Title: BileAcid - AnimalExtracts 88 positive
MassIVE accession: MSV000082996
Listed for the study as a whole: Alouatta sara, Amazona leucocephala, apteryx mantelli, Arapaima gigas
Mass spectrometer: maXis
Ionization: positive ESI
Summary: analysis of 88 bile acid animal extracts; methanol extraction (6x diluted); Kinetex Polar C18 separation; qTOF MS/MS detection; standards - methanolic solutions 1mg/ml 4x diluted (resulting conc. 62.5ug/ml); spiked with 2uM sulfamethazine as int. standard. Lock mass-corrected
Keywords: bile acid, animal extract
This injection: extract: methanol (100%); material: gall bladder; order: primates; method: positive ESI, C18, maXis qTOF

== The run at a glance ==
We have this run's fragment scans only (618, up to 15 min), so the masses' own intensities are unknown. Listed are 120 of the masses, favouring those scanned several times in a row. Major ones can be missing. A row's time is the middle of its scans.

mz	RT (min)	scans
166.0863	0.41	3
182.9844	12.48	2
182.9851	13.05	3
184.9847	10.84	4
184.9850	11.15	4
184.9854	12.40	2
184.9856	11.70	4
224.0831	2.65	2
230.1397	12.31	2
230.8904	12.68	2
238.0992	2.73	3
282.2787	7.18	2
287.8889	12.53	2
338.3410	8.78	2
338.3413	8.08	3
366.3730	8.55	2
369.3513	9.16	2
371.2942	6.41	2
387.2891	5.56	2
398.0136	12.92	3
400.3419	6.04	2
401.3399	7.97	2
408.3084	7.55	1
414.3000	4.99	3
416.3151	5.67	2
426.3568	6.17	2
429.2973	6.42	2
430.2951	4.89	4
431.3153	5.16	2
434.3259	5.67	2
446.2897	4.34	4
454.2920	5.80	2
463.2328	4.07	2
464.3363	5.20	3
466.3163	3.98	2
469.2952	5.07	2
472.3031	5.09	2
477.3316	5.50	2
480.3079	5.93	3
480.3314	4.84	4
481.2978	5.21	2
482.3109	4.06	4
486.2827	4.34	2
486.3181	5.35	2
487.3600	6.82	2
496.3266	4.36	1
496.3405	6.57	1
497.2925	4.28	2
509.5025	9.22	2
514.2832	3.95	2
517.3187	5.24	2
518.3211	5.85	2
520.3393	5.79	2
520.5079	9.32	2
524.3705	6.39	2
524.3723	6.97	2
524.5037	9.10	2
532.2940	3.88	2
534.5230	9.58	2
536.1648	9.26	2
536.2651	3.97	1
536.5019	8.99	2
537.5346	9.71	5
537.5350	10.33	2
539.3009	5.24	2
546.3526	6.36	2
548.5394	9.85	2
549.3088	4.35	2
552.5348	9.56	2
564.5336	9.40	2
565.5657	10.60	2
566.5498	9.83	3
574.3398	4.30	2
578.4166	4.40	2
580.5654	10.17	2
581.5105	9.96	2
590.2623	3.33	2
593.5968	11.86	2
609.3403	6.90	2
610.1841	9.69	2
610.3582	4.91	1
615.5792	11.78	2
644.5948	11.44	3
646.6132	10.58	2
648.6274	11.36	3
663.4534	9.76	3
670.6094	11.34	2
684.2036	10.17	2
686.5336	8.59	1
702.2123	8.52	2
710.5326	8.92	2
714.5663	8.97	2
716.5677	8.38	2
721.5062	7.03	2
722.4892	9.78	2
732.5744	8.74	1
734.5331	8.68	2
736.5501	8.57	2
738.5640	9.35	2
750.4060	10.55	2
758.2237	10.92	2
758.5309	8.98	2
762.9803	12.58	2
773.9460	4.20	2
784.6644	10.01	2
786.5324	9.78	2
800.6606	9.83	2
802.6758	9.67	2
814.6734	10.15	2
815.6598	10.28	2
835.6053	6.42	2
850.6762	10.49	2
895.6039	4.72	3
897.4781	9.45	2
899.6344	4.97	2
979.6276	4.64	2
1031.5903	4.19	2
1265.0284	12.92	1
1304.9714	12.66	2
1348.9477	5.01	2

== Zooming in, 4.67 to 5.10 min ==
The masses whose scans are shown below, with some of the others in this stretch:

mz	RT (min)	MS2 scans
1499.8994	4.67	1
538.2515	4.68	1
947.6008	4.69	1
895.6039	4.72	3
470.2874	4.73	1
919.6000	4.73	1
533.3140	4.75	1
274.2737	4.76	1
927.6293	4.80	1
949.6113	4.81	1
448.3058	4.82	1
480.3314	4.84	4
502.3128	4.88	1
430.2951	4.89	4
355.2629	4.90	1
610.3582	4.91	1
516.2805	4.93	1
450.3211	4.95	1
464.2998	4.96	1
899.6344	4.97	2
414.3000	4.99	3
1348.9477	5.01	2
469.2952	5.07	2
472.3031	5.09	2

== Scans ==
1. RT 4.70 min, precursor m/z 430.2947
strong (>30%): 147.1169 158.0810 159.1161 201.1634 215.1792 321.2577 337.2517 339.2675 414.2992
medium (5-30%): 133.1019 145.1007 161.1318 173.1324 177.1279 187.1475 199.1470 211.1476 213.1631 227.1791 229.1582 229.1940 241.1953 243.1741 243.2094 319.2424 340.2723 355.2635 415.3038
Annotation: The ion is C26H40NO4+.
Annotated peaks:
- 133.1019 = C10H13+
- 145.1007 = C11H13+
- 147.1169 = C11H15+
- 158.0810 = C7H12NO3+
- 159.1161 = C12H15+
- 161.1318 = C12H17+
- 173.1324 = C13H17+
- 177.1279 = C12H17O+
- 187.1475 = C14H19+
- 199.1470 = C15H19+
- 201.1634 = C15H21+
- 211.1476 = C16H19+
- 213.1631 = C16H21+
- 215.1792 = C16H23+
- 227.1791 = C17H23+
- 229.1582 = C16H21O+
- 229.1940 = C17H25+
- 241.1953 = C18H25+
- 243.1741 = C17H23O+
- 243.2094 = C18H27+
- 319.2424 = C24H31+
- 321.2577 = C24H33+
- 337.2517 = C24H33O+
- 339.2675 = C24H35O+
- 355.2635 = C24H35O2+

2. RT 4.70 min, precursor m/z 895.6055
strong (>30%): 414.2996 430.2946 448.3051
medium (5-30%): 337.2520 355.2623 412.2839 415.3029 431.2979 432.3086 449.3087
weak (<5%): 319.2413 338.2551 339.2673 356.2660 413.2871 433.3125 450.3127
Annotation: The ion is C52H83N2O10+. Likely class: Steroids and steroid derivatives.
Annotated peaks:
- 337.2520 = C24H33O+
- 355.2623 = C24H35O2+
- 412.2839 = C26H38NO3+
- 414.2996 = C26H40NO3+
- 430.2946 = C26H40NO4+
- 448.3051 = C26H42NO5+

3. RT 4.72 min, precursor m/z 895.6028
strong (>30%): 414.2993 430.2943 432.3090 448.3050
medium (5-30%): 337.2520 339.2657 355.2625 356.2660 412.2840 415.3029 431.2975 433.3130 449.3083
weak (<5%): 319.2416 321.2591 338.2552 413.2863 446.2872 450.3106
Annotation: The ion is C52H83N2O10+. A better scan would help confirm this.
Annotated peaks:
- 337.2520 = C24H33O+
- 355.2625 = C24H35O2+
- 412.2840 = C26H38NO3+
- 414.2993 = C26H40NO3+
- 430.2943 = C26H40NO4+
- 432.3090 = C26H42NO4+
- 448.3050 = C26H42NO5+

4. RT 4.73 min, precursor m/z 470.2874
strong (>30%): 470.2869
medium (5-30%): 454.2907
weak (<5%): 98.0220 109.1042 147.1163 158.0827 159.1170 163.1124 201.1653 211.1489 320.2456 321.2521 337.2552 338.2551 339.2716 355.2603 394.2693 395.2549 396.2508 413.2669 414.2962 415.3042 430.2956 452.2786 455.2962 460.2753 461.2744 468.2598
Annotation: C26H41NNaO5+; most likely C26H41NO5 as [M+Na]+. No structure assigned.

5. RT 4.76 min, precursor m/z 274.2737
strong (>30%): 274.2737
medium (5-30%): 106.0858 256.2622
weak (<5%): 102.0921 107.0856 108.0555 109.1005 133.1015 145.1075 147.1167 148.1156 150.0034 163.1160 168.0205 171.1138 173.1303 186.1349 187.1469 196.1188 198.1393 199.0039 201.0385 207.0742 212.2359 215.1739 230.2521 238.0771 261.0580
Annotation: The ion is C16H36NO2+.
Annotated peaks:
- 102.0921 = C5H12NO+
- 106.0858 = C4H12NO2+
- 107.0856 = C8H11+
- 109.1005 = C8H13+
- 256.2622 = C16H34NO+
- 274.2737 = C16H36NO2+ (precursor)
Possible structures (probability):
- Palmitic acid, CCCCCCCCCCCCCCCC(=O)O as [M+NH4]+ (0.28)
- Lauryldiethanolamine, CCCCCCCCCCCCN(CCO)CCO as [M+H]+ (0.10)
- something else (0.62)

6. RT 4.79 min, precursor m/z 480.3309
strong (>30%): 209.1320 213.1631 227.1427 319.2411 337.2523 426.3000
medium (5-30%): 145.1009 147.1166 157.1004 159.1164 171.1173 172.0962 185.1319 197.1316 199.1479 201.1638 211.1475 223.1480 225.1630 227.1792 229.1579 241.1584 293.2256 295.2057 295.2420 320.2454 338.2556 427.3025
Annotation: Neutral formula C27H45NO6 ([M+H]+); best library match Ala-CA, SMILES C12CC(O)CCC1(C)C1CC(O)C3(C)C(C(C)CCC(=O)NC(C)C(=O)O)CCC3C1C(O)C2.
Annotated peaks:
- 145.1009 = C11H13+
- 147.1166 = C11H15+
- 157.1004 = C12H13+
- 159.1164 = C12H15+
- 171.1173 = C13H15+
- 172.0962 = C8H14NO3+
- 185.1319 = C14H17+
- 199.1479 = C15H19+
- 201.1638 = C15H21+
- 209.1320 = C16H17+
- 211.1475 = C16H19+
- 213.1631 = C16H21+
- 223.1480 = C17H19+
- 225.1630 = C17H21+
- 227.1427 = C16H19O+
- 227.1792 = C17H23+
- 229.1579 = C16H21O+
- 241.1584 = C17H21O+
- 319.2411 = C24H31+
- 337.2523 = C24H33O+
- 426.3000 = C27H40NO3+

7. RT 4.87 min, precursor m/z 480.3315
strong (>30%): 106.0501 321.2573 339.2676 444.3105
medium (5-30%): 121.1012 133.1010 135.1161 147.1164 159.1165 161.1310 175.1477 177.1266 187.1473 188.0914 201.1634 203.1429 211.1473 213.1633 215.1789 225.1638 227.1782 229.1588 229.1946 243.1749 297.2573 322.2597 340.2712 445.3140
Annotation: C27H46NO6+; most likely C27H45NO6 as [M+H]+. No structure assigned. Likely class: Steroids and steroid derivatives.
Annotated peaks:
- 106.0501 = C3H8NO3+
- 121.1012 = C9H13+
- 133.1010 = C10H13+
- 135.1161 = C10H15+
- 147.1164 = C11H15+
- 159.1165 = C12H15+
- 175.1477 = C13H19+
- 177.1266 = C12H17O+
- 187.1473 = C14H19+
- 188.0914 = C8H14NO4+
- 201.1634 = C15H21+
- 203.1429 = C14H19O+
- 211.1473 = C16H19+
- 213.1633 = C16H21+
- 215.1789 = C16H23+
- 225.1638 = C17H21+
- 227.1782 = C17H23+
- 229.1588 = C16H21O+
- 229.1946 = C17H25+
- 243.1749 = C17H23O+
- 297.2573 = C22H33+
- 321.2573 = C24H33+
- 339.2676 = C24H35O+
- 444.3105 = C27H42NO4+

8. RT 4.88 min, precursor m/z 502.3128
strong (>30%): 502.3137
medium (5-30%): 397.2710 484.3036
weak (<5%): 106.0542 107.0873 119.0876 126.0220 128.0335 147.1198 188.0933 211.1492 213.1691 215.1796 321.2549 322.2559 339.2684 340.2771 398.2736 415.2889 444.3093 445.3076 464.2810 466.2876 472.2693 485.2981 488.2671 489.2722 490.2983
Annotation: Elutes with scan 6, and the two masses fit one molecule, C27H45NO6, as [M+H]+ there and [M+Na]+ here. From this scan alone: [M+Na]+ of C27H45NO6; probably Ser-DCA, CC(CCC(=O)NC(CO)C(=O)O)C1CCC2C3CCC4CC(O)CCC4(C)C3CC(O)C12C or a near isomer. Likely class: Steroids and steroid derivatives.
Annotated peaks:
- 128.0335 = C5H6NO3+
- 215.1796 = C16H23+
- 339.2684 = C24H35O+
- 397.2710 = C24H38NaO3+
- 484.3036 = C27H43NNaO5+
- 502.3137 = C27H45NNaO6+ (precursor)

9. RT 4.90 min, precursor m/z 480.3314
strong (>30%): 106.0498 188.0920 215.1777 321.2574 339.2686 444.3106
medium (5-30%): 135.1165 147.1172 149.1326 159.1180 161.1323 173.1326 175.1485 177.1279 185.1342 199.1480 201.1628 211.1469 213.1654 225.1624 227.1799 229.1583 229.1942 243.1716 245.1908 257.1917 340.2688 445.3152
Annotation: C27H46NO6+; most likely C27H45NO6 as [M+H]+. No structure assigned. Likely class: Steroids and steroid derivatives.
Annotated peaks:
- 106.0498 = C3H8NO3+
- 135.1165 = C10H15+
- 147.1172 = C11H15+
- 149.1326 = C11H17+
- 161.1323 = C12H17+
- 173.1326 = C13H17+
- 175.1485 = C13H19+
- 177.1279 = C12H17O+
- 188.0920 = C8H14NO4+
- 199.1480 = C15H19+
- 201.1628 = C15H21+
- 211.1469 = C16H19+
- 227.1799 = C17H23+
- 229.1583 = C16H21O+
- 229.1942 = C17H25+
- 321.2574 = C24H33+
- 339.2686 = C24H35O+
- 444.3106 = C27H42NO4+

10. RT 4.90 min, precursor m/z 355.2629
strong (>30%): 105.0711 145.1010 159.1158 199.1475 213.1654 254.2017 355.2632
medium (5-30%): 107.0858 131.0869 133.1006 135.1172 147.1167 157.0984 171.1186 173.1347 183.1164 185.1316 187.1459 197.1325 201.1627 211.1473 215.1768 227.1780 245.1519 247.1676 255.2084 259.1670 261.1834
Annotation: The ion is C24H35O2+.

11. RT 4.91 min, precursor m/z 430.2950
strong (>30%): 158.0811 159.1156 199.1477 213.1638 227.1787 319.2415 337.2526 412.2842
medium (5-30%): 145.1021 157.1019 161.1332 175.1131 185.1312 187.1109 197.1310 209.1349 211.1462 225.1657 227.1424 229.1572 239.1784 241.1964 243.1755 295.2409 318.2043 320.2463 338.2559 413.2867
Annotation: C26H43NO6, seen as [M+H-2H2O]+. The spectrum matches glycocholic acid, CC(CCC(=O)NCC(=O)O)C1CCC2C3C(O)CC4CC(O)CCC4(C)C3CC(O)C12C (MSI level 2). (Steroids and steroid derivatives).
Annotated peaks:
- 157.1019 = C12H13+
- 158.0811 = C7H12NO3+
- 159.1156 = C12H15+
- 161.1332 = C12H17+
- 185.1312 = C14H17+
- 199.1477 = C15H19+
- 213.1638 = C16H21+
- 227.1424 = C16H19O+
- 227.1787 = C17H23+
- 239.1784 = C18H23+
- 295.2409 = C22H31+
- 319.2415 = C24H31+
- 337.2526 = C24H33O+
- 412.2842 = C26H38NO3+

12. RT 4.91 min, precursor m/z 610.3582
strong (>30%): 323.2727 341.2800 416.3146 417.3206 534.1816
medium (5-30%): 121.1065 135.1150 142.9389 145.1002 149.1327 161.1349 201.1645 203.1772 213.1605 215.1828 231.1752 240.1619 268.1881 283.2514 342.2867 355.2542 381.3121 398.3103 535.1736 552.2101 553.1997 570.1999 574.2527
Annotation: [M+H]+ of C32H51NO10; a weak lead is CC(CCC(=O)NCC(=O)O)C1CCC2C3CCC4CC(OC5OC(C(=O)O)C(O)C(O)C5O)CCC4(C)C3CCC12C or something close to it.

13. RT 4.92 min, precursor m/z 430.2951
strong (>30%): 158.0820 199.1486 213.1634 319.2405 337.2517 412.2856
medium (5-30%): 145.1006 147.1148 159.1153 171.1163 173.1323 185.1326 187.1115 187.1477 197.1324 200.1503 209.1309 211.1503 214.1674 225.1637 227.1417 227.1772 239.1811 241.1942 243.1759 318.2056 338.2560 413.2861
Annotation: Putatively glycocholic acid (C26H43NO6, [M+H-2H2O]+): CC(CCC(=O)NCC(=O)O)C1CCC2C3C(O)CC4CC(O)CCC4(C)C3CC(O)C12C. Compound class: Lipids and lipid-like molecules / Steroids and steroid derivatives.
Annotated peaks:
- 145.1006 = C11H13+
- 171.1163 = C13H15+
- 173.1323 = C13H17+
- 185.1326 = C14H17+
- 187.1477 = C14H19+
- 197.1324 = C15H17+
- 199.1486 = C15H19+
- 213.1634 = C16H21+
- 225.1637 = C17H21+
- 241.1942 = C18H25+
- 319.2405 = C24H31+
- 337.2517 = C24H33O+

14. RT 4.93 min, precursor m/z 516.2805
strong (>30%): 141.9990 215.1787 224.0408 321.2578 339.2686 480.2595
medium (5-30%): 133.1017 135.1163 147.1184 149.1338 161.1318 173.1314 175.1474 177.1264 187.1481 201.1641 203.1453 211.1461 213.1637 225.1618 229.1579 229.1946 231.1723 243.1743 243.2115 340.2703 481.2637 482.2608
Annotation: Level 3: related to the [M+H]+ ion of Taurochenodeoxycholic acid, CC(CCC(=O)NCCS(=O)(=O)O)C1CCC2C3C(O)CC4CC(O)CCC4(C)C3CCC12C, with +S -O (+15.9772 Da). That gives C26H45NO5S2 ([M+H]+). The link is tentative.
Annotated peaks:
- 133.1017 = C10H13+
- 135.1163 = C10H15+
- 141.9990 = C2H8NO2S2+
- 161.1318 = C12H17+
- 173.1314 = C13H17+
- 175.1474 = C13H19+
- 177.1264 = C12H17O+
- 187.1481 = C14H19+
- 201.1641 = C15H21+
- 213.1637 = C16H21+
- 215.1787 = C16H23+
- 224.0408 = C7H14NO3S2+
- 229.1579 = C16H21O+
- 321.2578 = C24H33+
- 339.2686 = C24H35O+
- 480.2595 = C26H42NO3S2+

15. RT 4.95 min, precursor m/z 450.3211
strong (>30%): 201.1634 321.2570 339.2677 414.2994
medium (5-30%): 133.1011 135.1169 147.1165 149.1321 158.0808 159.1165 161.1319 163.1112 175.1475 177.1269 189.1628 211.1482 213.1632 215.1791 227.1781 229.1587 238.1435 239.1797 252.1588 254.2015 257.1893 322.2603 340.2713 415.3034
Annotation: The ion is C26H44NO5+. Possibly formed in the source.
Annotated peaks:
- 133.1011 = C10H13+
- 135.1169 = C10H15+
- 147.1165 = C11H15+
- 149.1321 = C11H17+
- 158.0808 = C7H12NO3+
- 159.1165 = C12H15+
- 161.1319 = C12H17+
- 163.1112 = C11H15O+
- 175.1475 = C13H19+
- 177.1269 = C12H17O+
- 189.1628 = C14H21+
- 201.1634 = C15H21+
- 211.1482 = C16H19+
- 213.1632 = C16H21+
- 215.1791 = C16H23+
- 227.1781 = C17H23+
- 229.1587 = C16H21O+
- 238.1435 = C13H20NO3+
- 239.1797 = C18H23+
- 252.1588 = C14H22NO3+
- 257.1893 = C18H25O+
- 321.2570 = C24H33+
- 339.2677 = C24H35O+
- 414.2994 = C26H40NO3+

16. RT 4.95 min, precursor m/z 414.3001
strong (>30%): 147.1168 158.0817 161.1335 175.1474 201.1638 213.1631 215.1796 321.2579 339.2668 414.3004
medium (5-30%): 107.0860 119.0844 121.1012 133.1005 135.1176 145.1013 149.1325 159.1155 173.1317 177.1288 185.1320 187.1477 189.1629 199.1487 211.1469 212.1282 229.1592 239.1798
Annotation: The ion is C26H40NO3+. Likely class: Steroids and steroid derivatives. Possibly formed in the source.
Annotated peaks:
- 107.0860 = C8H11+
- 119.0844 = C9H11+
- 121.1012 = C9H13+
- 133.1005 = C10H13+
- 135.1176 = C10H15+
- 145.1013 = C11H13+
- 147.1168 = C11H15+
- 149.1325 = C11H17+
- 158.0817 = C7H12NO3+
- 173.1317 = C13H17+
- 175.1474 = C13H19+
- 185.1320 = C14H17+
- 187.1477 = C14H19+
- 189.1629 = C14H21+
- 199.1487 = C15H19+
- 201.1638 = C15H21+
- 211.1469 = C16H19+
- 212.1282 = C11H18NO3+
- 213.1631 = C16H21+
- 215.1796 = C16H23+
- 229.1592 = C16H21O+
- 239.1798 = C18H23+
- 321.2579 = C24H33+
- 339.2668 = C24H35O+
- 414.3004 = C26H40NO3+ (precursor)

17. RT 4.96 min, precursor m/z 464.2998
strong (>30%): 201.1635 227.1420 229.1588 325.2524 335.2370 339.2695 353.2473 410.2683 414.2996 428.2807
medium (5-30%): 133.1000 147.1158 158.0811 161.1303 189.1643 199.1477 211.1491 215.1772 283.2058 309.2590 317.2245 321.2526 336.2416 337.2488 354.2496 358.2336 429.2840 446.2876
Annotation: C26H42NO6+; most likely C26H41NO6 as [M+H]+. No structure assigned.

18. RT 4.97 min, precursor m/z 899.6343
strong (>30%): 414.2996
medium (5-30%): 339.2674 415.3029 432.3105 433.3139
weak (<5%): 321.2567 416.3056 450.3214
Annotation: The ion is C52H87N2O10+. Likely class: Steroids and steroid derivatives.
Annotated peaks:
- 339.2674 = C24H35O+
- 414.2996 = C26H40NO3+
- 432.3105 = C26H42NO4+
- 450.3214 = C26H44NO5+

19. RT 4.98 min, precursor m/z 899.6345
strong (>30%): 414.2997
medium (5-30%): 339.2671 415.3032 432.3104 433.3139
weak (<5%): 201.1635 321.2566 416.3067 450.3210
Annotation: The ion is C52H87N2O10+. Likely class: Steroids and steroid derivatives.
Annotated peaks:
- 339.2671 = C24H35O+
- 414.2997 = C26H40NO3+
- 432.3104 = C26H42NO4+

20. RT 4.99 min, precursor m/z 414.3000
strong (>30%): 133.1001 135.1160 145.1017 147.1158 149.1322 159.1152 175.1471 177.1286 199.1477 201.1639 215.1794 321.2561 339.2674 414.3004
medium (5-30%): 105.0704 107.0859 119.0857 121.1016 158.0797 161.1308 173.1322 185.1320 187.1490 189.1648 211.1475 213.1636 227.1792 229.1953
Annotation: The ion is C26H40NO3+. Likely class: Steroids and steroid derivatives. Possibly formed in the source.
Annotated peaks:
- 105.0704 = C8H9+
- 107.0859 = C8H11+
- 119.0857 = C9H11+
- 121.1016 = C9H13+
- 133.1001 = C10H13+
- 135.1160 = C10H15+
- 145.1017 = C11H13+
- 147.1158 = C11H15+
- 149.1322 = C11H17+
- 173.1322 = C13H17+
- 175.1471 = C13H19+
- 185.1320 = C14H17+
- 199.1477 = C15H19+
- 201.1639 = C15H21+
- 211.1475 = C16H19+
- 213.1636 = C16H21+
- 215.1794 = C16H23+
- 227.1792 = C17H23+
- 229.1953 = C17H25+
- 321.2561 = C24H33+
- 339.2674 = C24H35O+
- 414.3004 = C26H40NO3+ (precursor)

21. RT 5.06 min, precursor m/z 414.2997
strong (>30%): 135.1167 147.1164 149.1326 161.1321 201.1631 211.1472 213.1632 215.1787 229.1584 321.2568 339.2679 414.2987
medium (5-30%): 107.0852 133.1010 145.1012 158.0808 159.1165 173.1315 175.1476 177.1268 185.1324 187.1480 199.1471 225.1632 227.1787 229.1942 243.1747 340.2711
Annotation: The ion is C26H40NO3+.
Annotated peaks:
- 107.0852 = C8H11+
- 133.1010 = C10H13+
- 135.1167 = C10H15+
- 145.1012 = C11H13+
- 147.1164 = C11H15+
- 149.1326 = C11H17+
- 158.0808 = C7H12NO3+
- 159.1165 = C12H15+
- 161.1321 = C12H17+
- 173.1315 = C13H17+
- 175.1476 = C13H19+
- 177.1268 = C12H17O+
- 185.1324 = C14H17+
- 187.1480 = C14H19+
- 199.1471 = C15H19+
- 201.1631 = C15H21+
- 211.1472 = C16H19+
- 213.1632 = C16H21+
- 215.1787 = C16H23+
- 225.1632 = C17H21+
- 227.1787 = C17H23+
- 229.1584 = C16H21O+
- 229.1942 = C17H25+
- 243.1747 = C17H23O+
- 321.2568 = C24H33+
- 339.2679 = C24H35O+
- 414.2987 = C26H40NO3+ (precursor)

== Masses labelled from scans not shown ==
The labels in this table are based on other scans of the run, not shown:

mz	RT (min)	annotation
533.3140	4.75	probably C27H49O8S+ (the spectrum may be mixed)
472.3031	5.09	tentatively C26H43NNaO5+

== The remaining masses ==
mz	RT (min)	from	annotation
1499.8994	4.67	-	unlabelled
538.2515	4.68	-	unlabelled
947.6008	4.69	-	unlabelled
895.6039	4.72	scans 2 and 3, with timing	probably [2M+H]+ of the molecule that gives 470.2874 (C26H41NO5)
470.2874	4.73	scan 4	probably C26H41NO5 [M+Na]+
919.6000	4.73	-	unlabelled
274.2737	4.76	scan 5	C16H36NO2+
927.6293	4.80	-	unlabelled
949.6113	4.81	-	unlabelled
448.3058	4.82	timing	probably [M+H-H2O]+ of the molecule that gives 430.2951 (putatively glycocholic acid)
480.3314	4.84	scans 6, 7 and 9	putatively Ala-CA, C27H45NO6 [M+H]+
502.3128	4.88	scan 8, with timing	likely Ser-DCA or an isomer, C27H45NO6 [M+Na]+, though it may just be [M+Na]+ of the molecule that gives 480.3314 (putatively Ala-CA)
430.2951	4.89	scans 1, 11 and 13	putatively glycocholic acid, C26H43NO6 [M+H-2H2O]+
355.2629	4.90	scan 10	probably C24H35O2+
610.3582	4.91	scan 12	tentatively CC(CCC(=O)NCC(=O)O)C1CCC2C3CCC4CC(OC5OC(C(=O)O)C(O)C(O)C5O)CCC4(C)C3CCC12C or an isomer, C32H51NO10 [M+H]+
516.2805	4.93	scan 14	probably C26H45NO5S2 [M+H]+
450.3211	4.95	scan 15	C26H44NO5+
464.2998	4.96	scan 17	probably C26H41NO6 [M+H]+
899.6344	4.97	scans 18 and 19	C52H87N2O10+
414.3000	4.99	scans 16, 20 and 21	C26H40NO3+
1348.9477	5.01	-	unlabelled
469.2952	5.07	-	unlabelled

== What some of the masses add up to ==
- At 4.73 min, 2 masses probably come from one molecule, C26H41NO5: 470.2874 [M+Na]+ and 895.6039 [2M+H]+.
- At 4.89 min, 2 masses probably come from one molecule, putatively glycocholic acid (C26H43NO6): 430.2951 [M+H-2H2O]+ and 448.3058 [M+H-H2O]+.